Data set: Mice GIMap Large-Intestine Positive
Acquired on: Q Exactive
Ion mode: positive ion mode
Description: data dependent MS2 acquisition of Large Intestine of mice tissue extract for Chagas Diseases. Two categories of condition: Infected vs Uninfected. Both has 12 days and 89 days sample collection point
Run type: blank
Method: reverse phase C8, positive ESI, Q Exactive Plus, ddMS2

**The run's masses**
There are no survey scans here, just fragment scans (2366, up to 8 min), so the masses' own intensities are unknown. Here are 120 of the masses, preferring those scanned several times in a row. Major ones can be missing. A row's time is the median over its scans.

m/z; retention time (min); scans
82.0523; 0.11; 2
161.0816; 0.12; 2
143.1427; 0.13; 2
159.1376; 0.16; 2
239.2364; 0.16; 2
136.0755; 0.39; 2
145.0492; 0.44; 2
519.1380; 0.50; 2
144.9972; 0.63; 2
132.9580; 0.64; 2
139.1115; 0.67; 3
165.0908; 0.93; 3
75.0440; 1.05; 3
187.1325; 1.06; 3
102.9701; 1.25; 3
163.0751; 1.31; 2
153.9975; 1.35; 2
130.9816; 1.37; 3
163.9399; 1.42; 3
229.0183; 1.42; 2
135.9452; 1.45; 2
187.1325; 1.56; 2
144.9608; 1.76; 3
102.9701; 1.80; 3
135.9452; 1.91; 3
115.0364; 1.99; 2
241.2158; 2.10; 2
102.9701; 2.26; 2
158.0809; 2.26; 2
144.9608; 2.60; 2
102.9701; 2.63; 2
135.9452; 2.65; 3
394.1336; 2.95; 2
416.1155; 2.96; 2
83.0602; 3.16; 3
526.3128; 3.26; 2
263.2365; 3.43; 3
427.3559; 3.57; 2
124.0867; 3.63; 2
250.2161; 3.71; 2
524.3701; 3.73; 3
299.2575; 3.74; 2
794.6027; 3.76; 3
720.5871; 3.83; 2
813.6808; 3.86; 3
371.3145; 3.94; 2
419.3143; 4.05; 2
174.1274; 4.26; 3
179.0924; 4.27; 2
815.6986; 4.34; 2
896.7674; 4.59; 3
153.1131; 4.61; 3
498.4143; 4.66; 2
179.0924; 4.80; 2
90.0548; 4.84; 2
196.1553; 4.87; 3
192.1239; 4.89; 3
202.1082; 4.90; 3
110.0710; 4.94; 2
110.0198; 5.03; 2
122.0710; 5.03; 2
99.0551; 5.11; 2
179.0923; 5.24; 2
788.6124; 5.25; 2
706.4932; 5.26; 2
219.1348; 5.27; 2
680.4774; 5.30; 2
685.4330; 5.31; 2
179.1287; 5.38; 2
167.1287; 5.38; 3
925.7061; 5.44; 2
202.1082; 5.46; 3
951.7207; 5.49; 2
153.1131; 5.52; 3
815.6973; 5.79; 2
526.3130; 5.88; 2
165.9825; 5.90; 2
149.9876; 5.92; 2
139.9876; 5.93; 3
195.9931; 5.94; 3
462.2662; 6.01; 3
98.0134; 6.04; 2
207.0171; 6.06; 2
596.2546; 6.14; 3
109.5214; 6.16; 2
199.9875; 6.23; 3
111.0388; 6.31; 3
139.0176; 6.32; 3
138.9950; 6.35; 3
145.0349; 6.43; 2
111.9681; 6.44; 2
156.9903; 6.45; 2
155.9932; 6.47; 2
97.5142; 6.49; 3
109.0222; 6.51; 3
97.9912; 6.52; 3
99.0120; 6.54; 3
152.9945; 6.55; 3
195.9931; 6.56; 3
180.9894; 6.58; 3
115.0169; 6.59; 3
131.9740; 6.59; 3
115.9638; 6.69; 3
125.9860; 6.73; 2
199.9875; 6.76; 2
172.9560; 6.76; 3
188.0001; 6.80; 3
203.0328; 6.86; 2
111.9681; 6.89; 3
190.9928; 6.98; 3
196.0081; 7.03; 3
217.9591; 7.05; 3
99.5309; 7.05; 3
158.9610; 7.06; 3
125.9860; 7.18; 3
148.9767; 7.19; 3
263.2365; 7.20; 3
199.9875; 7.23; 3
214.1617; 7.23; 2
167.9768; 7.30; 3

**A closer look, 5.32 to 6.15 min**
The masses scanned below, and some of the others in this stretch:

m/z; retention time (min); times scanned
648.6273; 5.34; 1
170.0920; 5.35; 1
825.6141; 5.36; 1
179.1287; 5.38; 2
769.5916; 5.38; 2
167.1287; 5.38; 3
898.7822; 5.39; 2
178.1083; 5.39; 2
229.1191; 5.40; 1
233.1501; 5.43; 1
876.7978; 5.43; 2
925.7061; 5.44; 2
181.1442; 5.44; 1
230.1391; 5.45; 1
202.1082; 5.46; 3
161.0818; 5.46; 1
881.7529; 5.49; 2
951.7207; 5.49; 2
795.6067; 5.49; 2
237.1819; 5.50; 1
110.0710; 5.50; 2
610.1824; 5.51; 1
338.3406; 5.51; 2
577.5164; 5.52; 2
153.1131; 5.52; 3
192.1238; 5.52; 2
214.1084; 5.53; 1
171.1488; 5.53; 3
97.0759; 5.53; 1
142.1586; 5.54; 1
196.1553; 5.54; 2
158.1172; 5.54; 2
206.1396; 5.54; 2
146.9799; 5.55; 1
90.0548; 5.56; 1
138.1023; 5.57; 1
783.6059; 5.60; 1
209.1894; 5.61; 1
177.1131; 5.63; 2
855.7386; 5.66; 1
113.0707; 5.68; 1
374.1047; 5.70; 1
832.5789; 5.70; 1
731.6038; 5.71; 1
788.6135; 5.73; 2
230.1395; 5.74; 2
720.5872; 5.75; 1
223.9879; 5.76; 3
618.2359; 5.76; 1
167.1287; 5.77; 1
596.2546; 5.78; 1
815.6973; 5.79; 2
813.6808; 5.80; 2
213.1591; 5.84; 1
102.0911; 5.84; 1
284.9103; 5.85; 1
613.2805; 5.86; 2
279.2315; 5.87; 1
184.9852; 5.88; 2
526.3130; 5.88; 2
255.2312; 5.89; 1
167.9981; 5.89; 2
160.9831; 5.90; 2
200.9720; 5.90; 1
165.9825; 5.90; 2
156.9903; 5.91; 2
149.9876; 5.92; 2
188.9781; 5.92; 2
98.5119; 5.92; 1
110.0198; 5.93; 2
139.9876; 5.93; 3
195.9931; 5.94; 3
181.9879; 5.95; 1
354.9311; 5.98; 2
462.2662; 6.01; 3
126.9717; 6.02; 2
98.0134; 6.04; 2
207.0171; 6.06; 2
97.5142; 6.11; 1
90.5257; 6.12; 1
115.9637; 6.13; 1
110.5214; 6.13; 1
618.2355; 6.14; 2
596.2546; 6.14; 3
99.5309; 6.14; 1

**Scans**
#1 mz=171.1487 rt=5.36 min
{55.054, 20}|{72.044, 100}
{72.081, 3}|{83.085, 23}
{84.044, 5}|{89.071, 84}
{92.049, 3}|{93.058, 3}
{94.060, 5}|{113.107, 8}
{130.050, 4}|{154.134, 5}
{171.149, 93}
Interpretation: C9H19N2O+; most likely C9H18N2O as [M+H]+. No structure assigned. Estimated probability 0.89.
Annotated peaks:
  55.054 = C4H7+
  72.044 = C3H6NO+ (loss of C6H13N)
  83.085 = C6H11+ (loss of C3H8N2O)
  84.044 = C4H6NO+ (loss of C5H13N)
  89.071 = C3H9N2O+ (loss of C6H10)
  113.107 = C6H13N2+ (loss of C3H6O)
  171.149 = precursor
Chance of each structure for C9H18N2O [M+H]+:
  3-Cyclohexyl-1,1-dimethylurea, CN(C)C(=O)NC1CCCCC1 28%
  none of these 72%

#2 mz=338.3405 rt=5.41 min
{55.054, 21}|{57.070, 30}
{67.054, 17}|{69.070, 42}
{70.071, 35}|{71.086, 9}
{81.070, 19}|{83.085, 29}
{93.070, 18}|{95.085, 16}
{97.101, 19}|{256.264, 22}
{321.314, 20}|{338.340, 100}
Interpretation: Tentatively the lipid FA 22:1 amide (C22H43NO, [M+H]+). Estimated probability 0.54.
Annotated peaks:
  55.054 = C4H7+
  57.070 = C4H9+
  67.054 = C5H7+
  69.070 = C5H9+
  71.086 = C5H11+
  81.070 = C6H9+
  83.085 = C6H11+
  93.070 = C7H9+
  95.085 = C7H11+
  97.101 = C7H13+
  256.264 = C16H34NO+ (loss of C6H10)
  321.314 = C22H41O+ (loss of NH3)
  338.340 = precursor

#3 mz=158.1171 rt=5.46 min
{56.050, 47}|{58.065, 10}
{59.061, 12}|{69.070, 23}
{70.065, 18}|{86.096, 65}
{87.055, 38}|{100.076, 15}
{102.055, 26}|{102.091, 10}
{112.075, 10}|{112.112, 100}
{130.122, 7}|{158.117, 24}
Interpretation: C8H16NO2+; most likely C8H15NO2 as [M+H]+. No structure assigned. Estimated probability 0.87.
Annotated peaks:
  56.050 = C3H6N+
  58.065 = C3H8N+
  69.070 = C5H9+ (loss of C3H7NO2)
  70.065 = C4H8N+ (loss of C4H8O2)
  86.096 = C5H12N+ (loss of C3H4O2)
  100.076 = C5H10NO+ (loss of C3H6O)
  102.055 = C4H8NO2+ (loss of C4H8)
  102.091 = C5H12NO+ (loss of C3H4O)
  112.075 = C6H10NO+ (loss of C2H6O)
  112.112 = C7H14N+ (loss of CH2O2)
  130.122 = C7H16NO+ (loss of CO)
  158.117 = precursor
Chance of each structure for C8H15NO2 [M+H]+:
  2-(ethenylamino)-4-methylpentanoic acid, C=CNC(CC(C)C)C(=O)O 13%
  2-methyl-4-(2-methylpropyl)-1,3-oxazolidin-5-one, CC(C)CC1NC(C)OC1=O 4%
  none of these 83%

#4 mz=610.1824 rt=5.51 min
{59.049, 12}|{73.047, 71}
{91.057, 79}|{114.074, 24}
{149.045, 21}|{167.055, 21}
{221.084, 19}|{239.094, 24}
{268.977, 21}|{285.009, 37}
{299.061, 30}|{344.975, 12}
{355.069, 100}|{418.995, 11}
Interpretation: Reads as siloxane background ion. Estimated probability 0.95.

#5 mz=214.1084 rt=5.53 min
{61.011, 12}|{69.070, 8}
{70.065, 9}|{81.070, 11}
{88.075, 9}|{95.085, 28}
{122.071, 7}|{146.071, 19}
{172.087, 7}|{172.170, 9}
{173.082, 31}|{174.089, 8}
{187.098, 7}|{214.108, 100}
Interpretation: Best ion formula, uncertain: C11H12N5+. Estimated probability 0.83.
Annotated peaks:
  69.070 = C5H9+
  70.065 = C4H8N+
  81.070 = C6H9+
  122.071 = C6H8N3+ (loss of C5H4N2)
  146.071 = C8H8N3+ (loss of C3H4N2)
  172.087 = C10H10N3+ (loss of CH2N2)
  173.082 = C9H9N4+ (loss of C2H3N)
  174.089 = C9H10N4+•
  187.098 = C10H11N4+ (loss of HCN)
  214.108 = precursor

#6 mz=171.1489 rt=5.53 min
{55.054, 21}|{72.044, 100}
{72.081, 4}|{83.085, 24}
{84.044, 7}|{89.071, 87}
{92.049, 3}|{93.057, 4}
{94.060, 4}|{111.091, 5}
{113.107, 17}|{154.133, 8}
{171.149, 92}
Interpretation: C9H19N2O+; most likely C9H18N2O as [M+H]+. No structure assigned. Estimated probability 0.89.
Annotated peaks:
  55.054 = C4H7+
  72.044 = C3H6NO+ (loss of C6H13N)
  83.085 = C6H11+ (loss of C3H8N2O)
  84.044 = C4H6NO+ (loss of C5H13N)
  89.071 = C3H9N2O+ (loss of C6H10)
  111.091 = C6H11N2+ (loss of C3H8O)
  113.107 = C6H13N2+ (loss of C3H6O)
  171.149 = precursor
Chance of each structure for C9H18N2O [M+H]+:
  3-Cyclohexyl-1,1-dimethylurea, CN(C)C(=O)NC1CCCCC1 28%
  none of these 72%

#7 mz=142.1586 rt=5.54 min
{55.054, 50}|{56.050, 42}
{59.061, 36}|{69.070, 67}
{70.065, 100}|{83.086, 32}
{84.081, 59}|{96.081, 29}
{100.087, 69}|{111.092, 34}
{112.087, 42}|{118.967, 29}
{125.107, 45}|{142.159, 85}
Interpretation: Composition C9H20N+; not identified further.

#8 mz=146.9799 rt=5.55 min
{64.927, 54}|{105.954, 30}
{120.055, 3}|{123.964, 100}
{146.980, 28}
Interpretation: Likely magnesium adduct ion: MgC2H4N2O2Cl+. Estimated probability 0.69.

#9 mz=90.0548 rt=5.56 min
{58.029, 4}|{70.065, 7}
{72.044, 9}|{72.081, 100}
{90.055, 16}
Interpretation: Composition C3H8NO2+; not identified further. Much of the strong signal is not assigned to this ion.

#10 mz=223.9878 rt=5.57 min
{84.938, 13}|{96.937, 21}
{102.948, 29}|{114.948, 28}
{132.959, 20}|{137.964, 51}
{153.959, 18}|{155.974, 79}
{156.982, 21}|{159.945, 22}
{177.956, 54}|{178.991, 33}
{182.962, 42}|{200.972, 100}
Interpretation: Reads as inorganic or metal-containing ion. Estimated probability 0.80.

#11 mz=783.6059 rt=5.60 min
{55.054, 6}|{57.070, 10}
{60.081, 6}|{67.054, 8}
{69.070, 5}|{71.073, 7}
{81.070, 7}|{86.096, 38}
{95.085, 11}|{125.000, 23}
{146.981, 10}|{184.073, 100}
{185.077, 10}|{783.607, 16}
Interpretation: Fragments with one fitting formula: 95.085 C7H11+, 86.096 C5H12N+, 81.070 C6H9+, 69.070 C5H9+, 67.054 C5H7+, 60.081 C3H10N+, 57.070 C4H9+, 55.054 C4H7+. No confident formula. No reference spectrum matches.

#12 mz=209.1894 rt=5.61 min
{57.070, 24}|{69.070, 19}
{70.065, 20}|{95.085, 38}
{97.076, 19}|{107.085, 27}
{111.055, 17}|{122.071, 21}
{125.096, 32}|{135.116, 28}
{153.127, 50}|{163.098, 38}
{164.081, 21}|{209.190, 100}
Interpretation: Mass differences fit C4H8 to 153.127. Fragments with one fitting formula: 153.127 C10H17O+, 135.116 C10H15+, 125.096 C8H13O+, 107.085 C8H11+, 95.085 C7H11+, 69.070 C5H9+, 57.070 C4H9+. No confident formula. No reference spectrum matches.

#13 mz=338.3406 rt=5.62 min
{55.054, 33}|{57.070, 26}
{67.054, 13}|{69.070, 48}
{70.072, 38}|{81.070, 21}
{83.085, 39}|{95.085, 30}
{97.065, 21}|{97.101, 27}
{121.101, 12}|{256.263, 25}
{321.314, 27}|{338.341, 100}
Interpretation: Tentatively the lipid FA 22:1 amide (C22H43NO, [M+H]+). Estimated probability 0.55.
Annotated peaks:
  55.054 = C4H7+
  57.070 = C4H9+
  67.054 = C5H7+
  69.070 = C5H9+
  81.070 = C6H9+
  83.085 = C6H11+
  95.085 = C7H11+
  97.065 = C6H9O+
  97.101 = C7H13+
  121.101 = C9H13+
  256.263 = C16H34NO+ (loss of C6H10)
  321.314 = C22H41O+ (loss of NH3)
  338.341 = precursor

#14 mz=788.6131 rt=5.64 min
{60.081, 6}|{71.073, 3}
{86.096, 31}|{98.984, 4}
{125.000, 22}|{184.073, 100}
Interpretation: Level 3: PC 36:1 | C44H86NO8P | [M+H]+. Only the total of carbons and double bonds is known.
Annotated peaks:
  60.081 = C3H10N+
  86.096 = C5H12N+
  125.000 = C2H6O4P+
  184.073 = C5H15NO4P+

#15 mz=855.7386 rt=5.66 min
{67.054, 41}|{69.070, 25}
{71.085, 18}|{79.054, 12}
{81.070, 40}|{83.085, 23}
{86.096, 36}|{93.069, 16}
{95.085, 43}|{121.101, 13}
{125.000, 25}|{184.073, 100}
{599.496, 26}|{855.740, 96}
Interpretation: Fragments with one fitting formula: 121.101 C9H13+, 95.085 C7H11+, 93.069 C7H9+, 86.096 C5H12N+, 83.085 C6H11+, 81.070 C6H9+, 79.054 C6H7+, 71.085 C5H11+, 69.070 C5H9+, 67.054 C5H7+. No confident formula. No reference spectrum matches.

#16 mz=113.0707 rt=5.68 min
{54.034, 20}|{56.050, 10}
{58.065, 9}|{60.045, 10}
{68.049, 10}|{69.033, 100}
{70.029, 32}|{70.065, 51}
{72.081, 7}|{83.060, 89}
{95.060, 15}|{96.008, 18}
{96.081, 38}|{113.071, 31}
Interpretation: C5H9N2O+; most likely C5H8N2O as [M+H]+. No structure assigned. Estimated probability 0.72.
Annotated peaks:
  54.034 = C3H4N+ (loss of C2H5NO)
  56.050 = C3H6N+ (loss of C2H3NO)
  58.065 = C3H8N+ (loss of C2HNO)
  60.045 = C2H6NO+ (loss of C3H3N)
  68.049 = C4H6N+ (loss of CH3NO)
  69.033 = C4H5O+ (loss of CH4N2)
  70.029 = C3H4NO+ (loss of C2H5N)
  70.065 = C4H8N+ (loss of HNCO)
  83.060 = C4H7N2+ (loss of CH2O)
  95.060 = C5H7N2+ (loss of H2O)
  113.071 = precursor
Chance of each structure for C5H8N2O [M+H]+:
  2H-pyrimidin-1-ylmethanol, OCN1C=CC=NC1 13%
  none of these 87%

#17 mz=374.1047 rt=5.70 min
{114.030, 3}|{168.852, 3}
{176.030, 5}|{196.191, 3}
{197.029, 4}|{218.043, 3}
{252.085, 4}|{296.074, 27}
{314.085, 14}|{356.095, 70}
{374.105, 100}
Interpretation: C13H21NNaO10+; most likely C13H21NO10 as [M+Na]+. No structure assigned. Estimated probability 0.96.
Annotated peaks:
  197.029 = C5H9O8+
  296.074 = C11H15NNaO7+ (loss of C2H6O3)
  314.085 = C11H17NNaO8+ (loss of C2H4O2)
  356.095 = C13H19NNaO9+ (loss of H2O)
  374.105 = precursor
Chance of each structure for C13H21NO10 [M+Na]+:
  N-Acetyl-9-O-acetylneuraminic acid, CC(=O)NC1C(O)CC(O)(C(=O)O)OC1C(O)C(O)COC(C)=O 21%
  CC(=O)NC1C(OC(C)=O)CC(O)(C(=O)O)OC1C(O)C(O)CO 18%
  7-O-Acetyl-N-acetylneuraminic acid, CC(=O)NC1C(O)CC(O)(C(=O)O)OC1C(OC(C)=O)C(O)CO 11%
  CC(=O)N(C(C)=O)C1C(O)CC(O)(C(=O)O)OC1C(O)C(O)CO 4%
  none of these 46%

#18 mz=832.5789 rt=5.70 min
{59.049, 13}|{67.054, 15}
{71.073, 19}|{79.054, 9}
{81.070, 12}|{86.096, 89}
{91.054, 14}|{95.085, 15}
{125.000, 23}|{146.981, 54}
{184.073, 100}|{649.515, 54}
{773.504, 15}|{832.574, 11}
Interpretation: Elutes with scan 14, and together they fit one molecule, C44H86NO8P, as [M+H]+ there and [M+2Na-H]+ here. Without that clue: Best ion formula, uncertain: C46H84NNaO8P+. Estimated probability 0.57. Likely class: Glycerophospholipids.
Annotated peaks:
  59.049 = C3H7O+
  67.054 = C5H7+
  79.054 = C6H7+
  81.070 = C6H9+
  86.096 = C5H12N+
  91.054 = C7H7+
  95.085 = C7H11+
  146.981 = C2H5NaO4P+
  832.574 = precursor

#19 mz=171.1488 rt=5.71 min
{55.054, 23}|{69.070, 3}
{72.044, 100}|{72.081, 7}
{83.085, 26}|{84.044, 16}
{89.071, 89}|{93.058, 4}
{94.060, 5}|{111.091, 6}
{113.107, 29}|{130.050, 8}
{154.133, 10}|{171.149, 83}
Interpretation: C9H19N2O+; most likely C9H18N2O as [M+H]+. No structure assigned. Estimated probability 0.87.
Annotated peaks:
  55.054 = C4H7+
  72.044 = C3H6NO+ (loss of C6H13N)
  72.081 = C4H10N+ (loss of C5H9NO)
  83.085 = C6H11+ (loss of C3H8N2O)
  84.044 = C4H6NO+ (loss of C5H13N)
  89.071 = C3H9N2O+ (loss of C6H10)
  111.091 = C6H11N2+ (loss of C3H8O)
  113.107 = C6H13N2+ (loss of C3H6O)
  171.149 = precursor
Chance of each structure for C9H18N2O [M+H]+:
  3-Cyclohexyl-1,1-dimethylurea, CN(C)C(=O)NC1CCCCC1 27%
  none of these 73%

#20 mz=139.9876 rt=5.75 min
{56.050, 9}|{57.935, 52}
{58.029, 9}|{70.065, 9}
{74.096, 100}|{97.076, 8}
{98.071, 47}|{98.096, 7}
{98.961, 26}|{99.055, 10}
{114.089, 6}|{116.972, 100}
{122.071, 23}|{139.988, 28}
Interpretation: Reads as inorganic or metal-containing ion. A better scan would help confirm this. Estimated probability 0.78.

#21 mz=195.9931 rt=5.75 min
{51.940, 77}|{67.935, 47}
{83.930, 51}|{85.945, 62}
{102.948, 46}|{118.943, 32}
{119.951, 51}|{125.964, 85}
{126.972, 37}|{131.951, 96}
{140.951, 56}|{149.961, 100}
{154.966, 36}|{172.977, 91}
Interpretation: Reads as inorganic or metal-containing ion. Estimated probability 0.80.

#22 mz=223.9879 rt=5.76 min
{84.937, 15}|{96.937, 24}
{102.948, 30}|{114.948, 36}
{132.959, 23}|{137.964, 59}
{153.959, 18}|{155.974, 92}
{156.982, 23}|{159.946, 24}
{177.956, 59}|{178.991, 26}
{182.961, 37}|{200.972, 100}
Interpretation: Reads as inorganic or metal-containing ion. Estimated probability 0.80.

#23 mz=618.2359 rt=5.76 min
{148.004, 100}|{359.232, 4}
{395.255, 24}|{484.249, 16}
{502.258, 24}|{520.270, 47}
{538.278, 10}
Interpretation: Tentatively 3-Sulfocholyltaurine, CC(CCC(=O)NCCS(=O)(=O)O)C1CCC2C3C(O)CC4CC(OS(=O)(=O)O)CCC4(C)C3CC(O)C12C or a related isomer (C26H45NO10S2, [M+Na]+). Estimated probability 0.52. Likely class: Steroids and steroid derivatives.
Annotated peaks:
  484.249 = C22H39NNaO9+
  520.270 = C26H43NNaO6S+ (loss of H2O4S)
  538.278 = C26H45NNaO7S+ (loss of SO3)
Chance of each structure for C26H45NO10S2 [M+Na]+:
  3-Sulfocholyltaurine, CC(CCC(=O)NCCS(=O)(=O)O)C1CCC2C3C(O)CC4CC(OS(=O)(=O)O)CCC4(C)C3CC(O)C12C 11%
  CC(CCC(=O)NCCS(=O)(=O)O)C1CCC2C3C(OS(=O)(=O)O)CC4CC(O)CCC4(C)C3CC(O)C12C 9%
  CC(CCC(=O)NCCS(=O)(=O)O)C1CCC2C3C(OS(=O)(=O)O)C(O)C4CC(O)CCC4(C)C3CCC12C 7%
  none of these 73%

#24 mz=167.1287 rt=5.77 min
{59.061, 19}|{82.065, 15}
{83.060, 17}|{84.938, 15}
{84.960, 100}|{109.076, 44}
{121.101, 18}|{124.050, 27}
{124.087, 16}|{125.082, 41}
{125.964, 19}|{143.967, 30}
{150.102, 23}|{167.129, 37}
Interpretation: Composition C8H15N4+; not identified further.

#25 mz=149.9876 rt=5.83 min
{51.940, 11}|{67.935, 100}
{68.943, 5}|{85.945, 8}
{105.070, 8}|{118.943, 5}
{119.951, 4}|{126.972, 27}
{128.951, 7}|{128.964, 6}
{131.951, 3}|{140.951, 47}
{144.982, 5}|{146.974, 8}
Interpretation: Reads as inorganic or metal-containing ion. Estimated probability 0.80.

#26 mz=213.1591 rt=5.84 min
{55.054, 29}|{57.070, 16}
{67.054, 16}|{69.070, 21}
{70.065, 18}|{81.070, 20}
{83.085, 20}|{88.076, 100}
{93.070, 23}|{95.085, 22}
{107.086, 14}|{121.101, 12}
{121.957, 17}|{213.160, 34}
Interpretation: C11H21N2O2+; most likely C11H20N2O2 as [M+H]+. No structure assigned. Estimated probability 0.73.
Annotated peaks:
  55.054 = C4H7+
  57.070 = C4H9+
  67.054 = C5H7+
  69.070 = C5H9+
  70.065 = C4H8N+
  81.070 = C6H9+
  83.085 = C6H11+
  88.076 = C4H10NO+
  93.070 = C7H9+
  95.085 = C7H11+
  107.086 = C8H11+
  121.101 = C9H13+ (loss of C2H8N2O2)
  213.160 = precursor

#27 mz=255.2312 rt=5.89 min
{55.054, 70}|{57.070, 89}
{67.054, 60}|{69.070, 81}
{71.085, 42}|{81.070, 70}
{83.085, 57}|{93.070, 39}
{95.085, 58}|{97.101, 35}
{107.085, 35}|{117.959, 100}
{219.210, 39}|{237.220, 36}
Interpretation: Composition C16H31O2+; not identified further. Estimated probability 1.00. Likely class: Fatty Acyls.
Annotated peaks:
  55.054 = C4H7+
  57.070 = C4H9+
  67.054 = C5H7+
  69.070 = C5H9+
  71.085 = C5H11+
  81.070 = C6H9+
  83.085 = C6H11+
  93.070 = C7H9+
  95.085 = C7H11+
  97.101 = C7H13+
  107.085 = C8H11+
  219.210 = C16H27+ (loss of 2 H2O)
  237.220 = C16H29O+ (loss of H2O)

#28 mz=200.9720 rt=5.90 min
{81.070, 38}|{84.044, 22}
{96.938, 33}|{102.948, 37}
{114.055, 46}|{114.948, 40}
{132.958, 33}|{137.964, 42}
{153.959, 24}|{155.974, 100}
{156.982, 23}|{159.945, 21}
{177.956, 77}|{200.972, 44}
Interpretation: Reads as inorganic or metal-containing ion. A better scan would help confirm this. Estimated probability 0.78.

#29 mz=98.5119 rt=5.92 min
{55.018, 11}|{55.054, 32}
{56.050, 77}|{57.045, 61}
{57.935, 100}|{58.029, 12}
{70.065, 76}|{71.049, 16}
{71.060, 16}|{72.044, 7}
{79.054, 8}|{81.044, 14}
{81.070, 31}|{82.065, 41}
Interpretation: No confident formula. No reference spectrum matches.

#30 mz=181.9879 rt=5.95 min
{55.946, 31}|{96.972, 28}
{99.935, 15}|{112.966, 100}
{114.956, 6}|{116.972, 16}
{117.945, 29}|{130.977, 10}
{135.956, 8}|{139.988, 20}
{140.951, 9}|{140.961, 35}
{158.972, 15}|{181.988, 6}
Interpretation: Reads as inorganic or metal-containing ion. Estimated probability 0.80.

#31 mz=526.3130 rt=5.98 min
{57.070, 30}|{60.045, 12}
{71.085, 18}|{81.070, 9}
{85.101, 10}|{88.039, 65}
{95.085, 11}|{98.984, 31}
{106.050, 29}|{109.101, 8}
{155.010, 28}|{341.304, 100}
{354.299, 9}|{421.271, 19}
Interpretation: Tentatively the lipid LPS 18:0 (C24H48NO9P, [M+H]+). Estimated probability 0.70.
Annotated peaks:
  57.070 = C4H9+
  60.045 = C2H6NO+
  71.085 = C5H11+
  81.070 = C6H9+
  85.101 = C6H13+
  88.039 = C3H6NO2+
  95.085 = C7H11+
  98.984 = H4O4P+
  106.050 = C3H8NO3+
  109.101 = C8H13+
  155.010 = C3H8O5P+
  341.304 = C21H41O3+
  354.299 = C21H40NO3+
  421.271 = C21H42O6P+

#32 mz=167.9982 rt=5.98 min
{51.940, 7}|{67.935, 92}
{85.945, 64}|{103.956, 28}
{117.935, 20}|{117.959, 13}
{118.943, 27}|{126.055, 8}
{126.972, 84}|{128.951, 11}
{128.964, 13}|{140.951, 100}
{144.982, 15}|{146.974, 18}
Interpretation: Reads as inorganic or metal-containing ion. Estimated probability 0.80.

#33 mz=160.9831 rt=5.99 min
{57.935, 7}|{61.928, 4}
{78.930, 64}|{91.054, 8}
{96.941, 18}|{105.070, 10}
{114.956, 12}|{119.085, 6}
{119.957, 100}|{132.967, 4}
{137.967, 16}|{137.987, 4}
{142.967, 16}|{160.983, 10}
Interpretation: Reads as inorganic or metal-containing ion. Estimated probability 0.80.

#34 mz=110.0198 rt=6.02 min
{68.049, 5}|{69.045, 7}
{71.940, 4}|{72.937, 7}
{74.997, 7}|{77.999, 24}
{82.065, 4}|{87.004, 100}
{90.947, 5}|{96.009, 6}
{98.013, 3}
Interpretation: No confident formula. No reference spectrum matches.

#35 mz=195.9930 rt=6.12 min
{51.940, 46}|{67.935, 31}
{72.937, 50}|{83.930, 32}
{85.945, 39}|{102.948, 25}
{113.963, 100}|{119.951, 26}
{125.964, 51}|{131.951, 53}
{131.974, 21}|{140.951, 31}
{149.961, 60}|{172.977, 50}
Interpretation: Reads as inorganic or metal-containing ion. Estimated probability 0.80.

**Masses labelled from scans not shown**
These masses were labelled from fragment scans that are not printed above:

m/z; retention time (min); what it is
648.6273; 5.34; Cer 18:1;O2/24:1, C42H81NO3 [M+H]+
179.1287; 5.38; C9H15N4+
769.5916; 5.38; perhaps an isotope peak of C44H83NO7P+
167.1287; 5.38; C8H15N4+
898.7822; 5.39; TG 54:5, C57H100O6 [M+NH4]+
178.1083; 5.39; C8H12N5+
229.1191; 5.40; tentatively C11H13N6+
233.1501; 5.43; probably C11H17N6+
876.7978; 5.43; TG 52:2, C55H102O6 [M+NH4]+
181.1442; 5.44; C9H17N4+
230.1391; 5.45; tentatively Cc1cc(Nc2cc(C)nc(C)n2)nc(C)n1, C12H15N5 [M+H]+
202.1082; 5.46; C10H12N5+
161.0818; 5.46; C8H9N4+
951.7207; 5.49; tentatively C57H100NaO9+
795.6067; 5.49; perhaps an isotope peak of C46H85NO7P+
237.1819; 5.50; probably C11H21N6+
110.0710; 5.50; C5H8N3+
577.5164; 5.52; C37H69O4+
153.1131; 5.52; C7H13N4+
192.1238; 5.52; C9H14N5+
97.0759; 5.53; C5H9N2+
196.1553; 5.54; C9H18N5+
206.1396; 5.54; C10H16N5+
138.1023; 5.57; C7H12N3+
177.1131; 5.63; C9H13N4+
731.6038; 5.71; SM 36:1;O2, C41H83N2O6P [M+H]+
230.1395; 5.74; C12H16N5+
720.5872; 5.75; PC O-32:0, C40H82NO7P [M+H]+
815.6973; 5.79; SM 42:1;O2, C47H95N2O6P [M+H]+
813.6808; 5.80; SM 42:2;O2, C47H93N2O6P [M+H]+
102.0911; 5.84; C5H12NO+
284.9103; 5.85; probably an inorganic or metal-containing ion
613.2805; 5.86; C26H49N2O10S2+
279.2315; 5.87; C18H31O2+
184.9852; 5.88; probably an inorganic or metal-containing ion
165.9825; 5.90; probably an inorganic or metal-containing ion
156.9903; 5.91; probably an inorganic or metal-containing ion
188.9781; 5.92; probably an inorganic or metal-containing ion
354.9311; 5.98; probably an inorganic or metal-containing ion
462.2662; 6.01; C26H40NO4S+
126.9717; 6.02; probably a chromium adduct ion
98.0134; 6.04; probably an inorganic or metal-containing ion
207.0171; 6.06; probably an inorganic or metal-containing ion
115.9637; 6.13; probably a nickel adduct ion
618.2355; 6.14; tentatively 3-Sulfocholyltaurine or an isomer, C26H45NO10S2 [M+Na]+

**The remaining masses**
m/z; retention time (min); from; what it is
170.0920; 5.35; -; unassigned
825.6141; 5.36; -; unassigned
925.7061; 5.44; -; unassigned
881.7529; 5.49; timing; probably [M+Na]+ of the molecule that gives 876.7978 (TG 52:2)
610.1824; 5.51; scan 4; probably a siloxane background ion
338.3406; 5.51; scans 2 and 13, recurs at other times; tentatively FA 22:1 amide, C22H43NO [M+H]+, usually a lab contaminant (perhaps background, or a peak's tail)
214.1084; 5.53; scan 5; tentatively C11H12N5+
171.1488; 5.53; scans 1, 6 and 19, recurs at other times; probably C9H18N2O [M+H]+ (perhaps background, or a peak's tail)
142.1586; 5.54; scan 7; probably C9H20N+
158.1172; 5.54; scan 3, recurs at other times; probably C8H15NO2 [M+H]+ (perhaps background, or a peak's tail)
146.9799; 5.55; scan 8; probably a magnesium adduct ion
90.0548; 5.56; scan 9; probably C3H8NO2+ (the spectrum may be mixed)
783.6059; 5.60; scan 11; unassigned
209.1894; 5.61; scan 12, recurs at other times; unassigned (perhaps background, or a peak's tail)
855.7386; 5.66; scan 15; unassigned
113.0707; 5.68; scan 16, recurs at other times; probably C5H8N2O [M+H]+ (perhaps background, or a peak's tail)
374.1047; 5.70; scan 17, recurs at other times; probably C13H21NO10 [M+Na]+ (perhaps background, or a peak's tail)
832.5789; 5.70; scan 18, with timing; tentatively C46H84NNaO8P+, though it may just be [M+2Na-H]+ of the molecule that gives 788.6135 (PC 36:1)
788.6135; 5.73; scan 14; PC 36:1, C44H86NO8P [M+H]+
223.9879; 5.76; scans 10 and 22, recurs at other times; probably an inorganic or metal-containing ion (perhaps background, or a peak's tail)
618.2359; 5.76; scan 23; tentatively 3-Sulfocholyltaurine or an isomer, C26H45NO10S2 [M+Na]+
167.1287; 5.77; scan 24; probably C8H15N4+
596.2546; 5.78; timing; probably [M+H]+ of the molecule that gives 618.2359 (tentatively 3-Sulfocholyltaurine or an isomer)
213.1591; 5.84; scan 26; probably C11H20N2O2 [M+H]+
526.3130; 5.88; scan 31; tentatively LPS 18:0, C24H48NO9P [M+H]+
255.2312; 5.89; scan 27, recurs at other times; C16H31O2+ (perhaps background, or a peak's tail)
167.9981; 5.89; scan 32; probably an inorganic or metal-containing ion
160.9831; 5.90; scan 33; probably an inorganic or metal-containing ion
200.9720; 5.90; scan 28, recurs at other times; probably an inorganic or metal-containing ion (perhaps background, or a peak's tail)
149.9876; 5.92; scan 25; probably an inorganic or metal-containing ion
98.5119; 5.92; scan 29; unassigned
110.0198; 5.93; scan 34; unassigned
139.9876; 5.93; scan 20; probably an inorganic or metal-containing ion
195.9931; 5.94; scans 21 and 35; probably an inorganic or metal-containing ion
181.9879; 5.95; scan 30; probably an inorganic or metal-containing ion
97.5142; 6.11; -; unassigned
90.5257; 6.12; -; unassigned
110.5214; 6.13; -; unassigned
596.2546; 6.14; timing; probably [M+H]+ of the molecule that gives 618.2355 (tentatively 3-Sulfocholyltaurine or an isomer)
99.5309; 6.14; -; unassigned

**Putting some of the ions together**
- At 5.43 min, 2 masses probably come from one molecule, TG 52:2 (C55H102O6): 876.7978 [M+NH4]+ and 881.7529 [M+Na]+.
- At 5.76 min, 2 masses probably come from one molecule, tentatively 3-Sulfocholyltaurine or an isomer (C26H45NO10S2): 618.2359 [M+Na]+ and 596.2546 [M+H]+.
- At 6.14 min, 2 masses probably come from one molecule, tentatively 3-Sulfocholyltaurine or an isomer (C26H45NO10S2): 618.2355 [M+Na]+ and 596.2546 [M+H]+.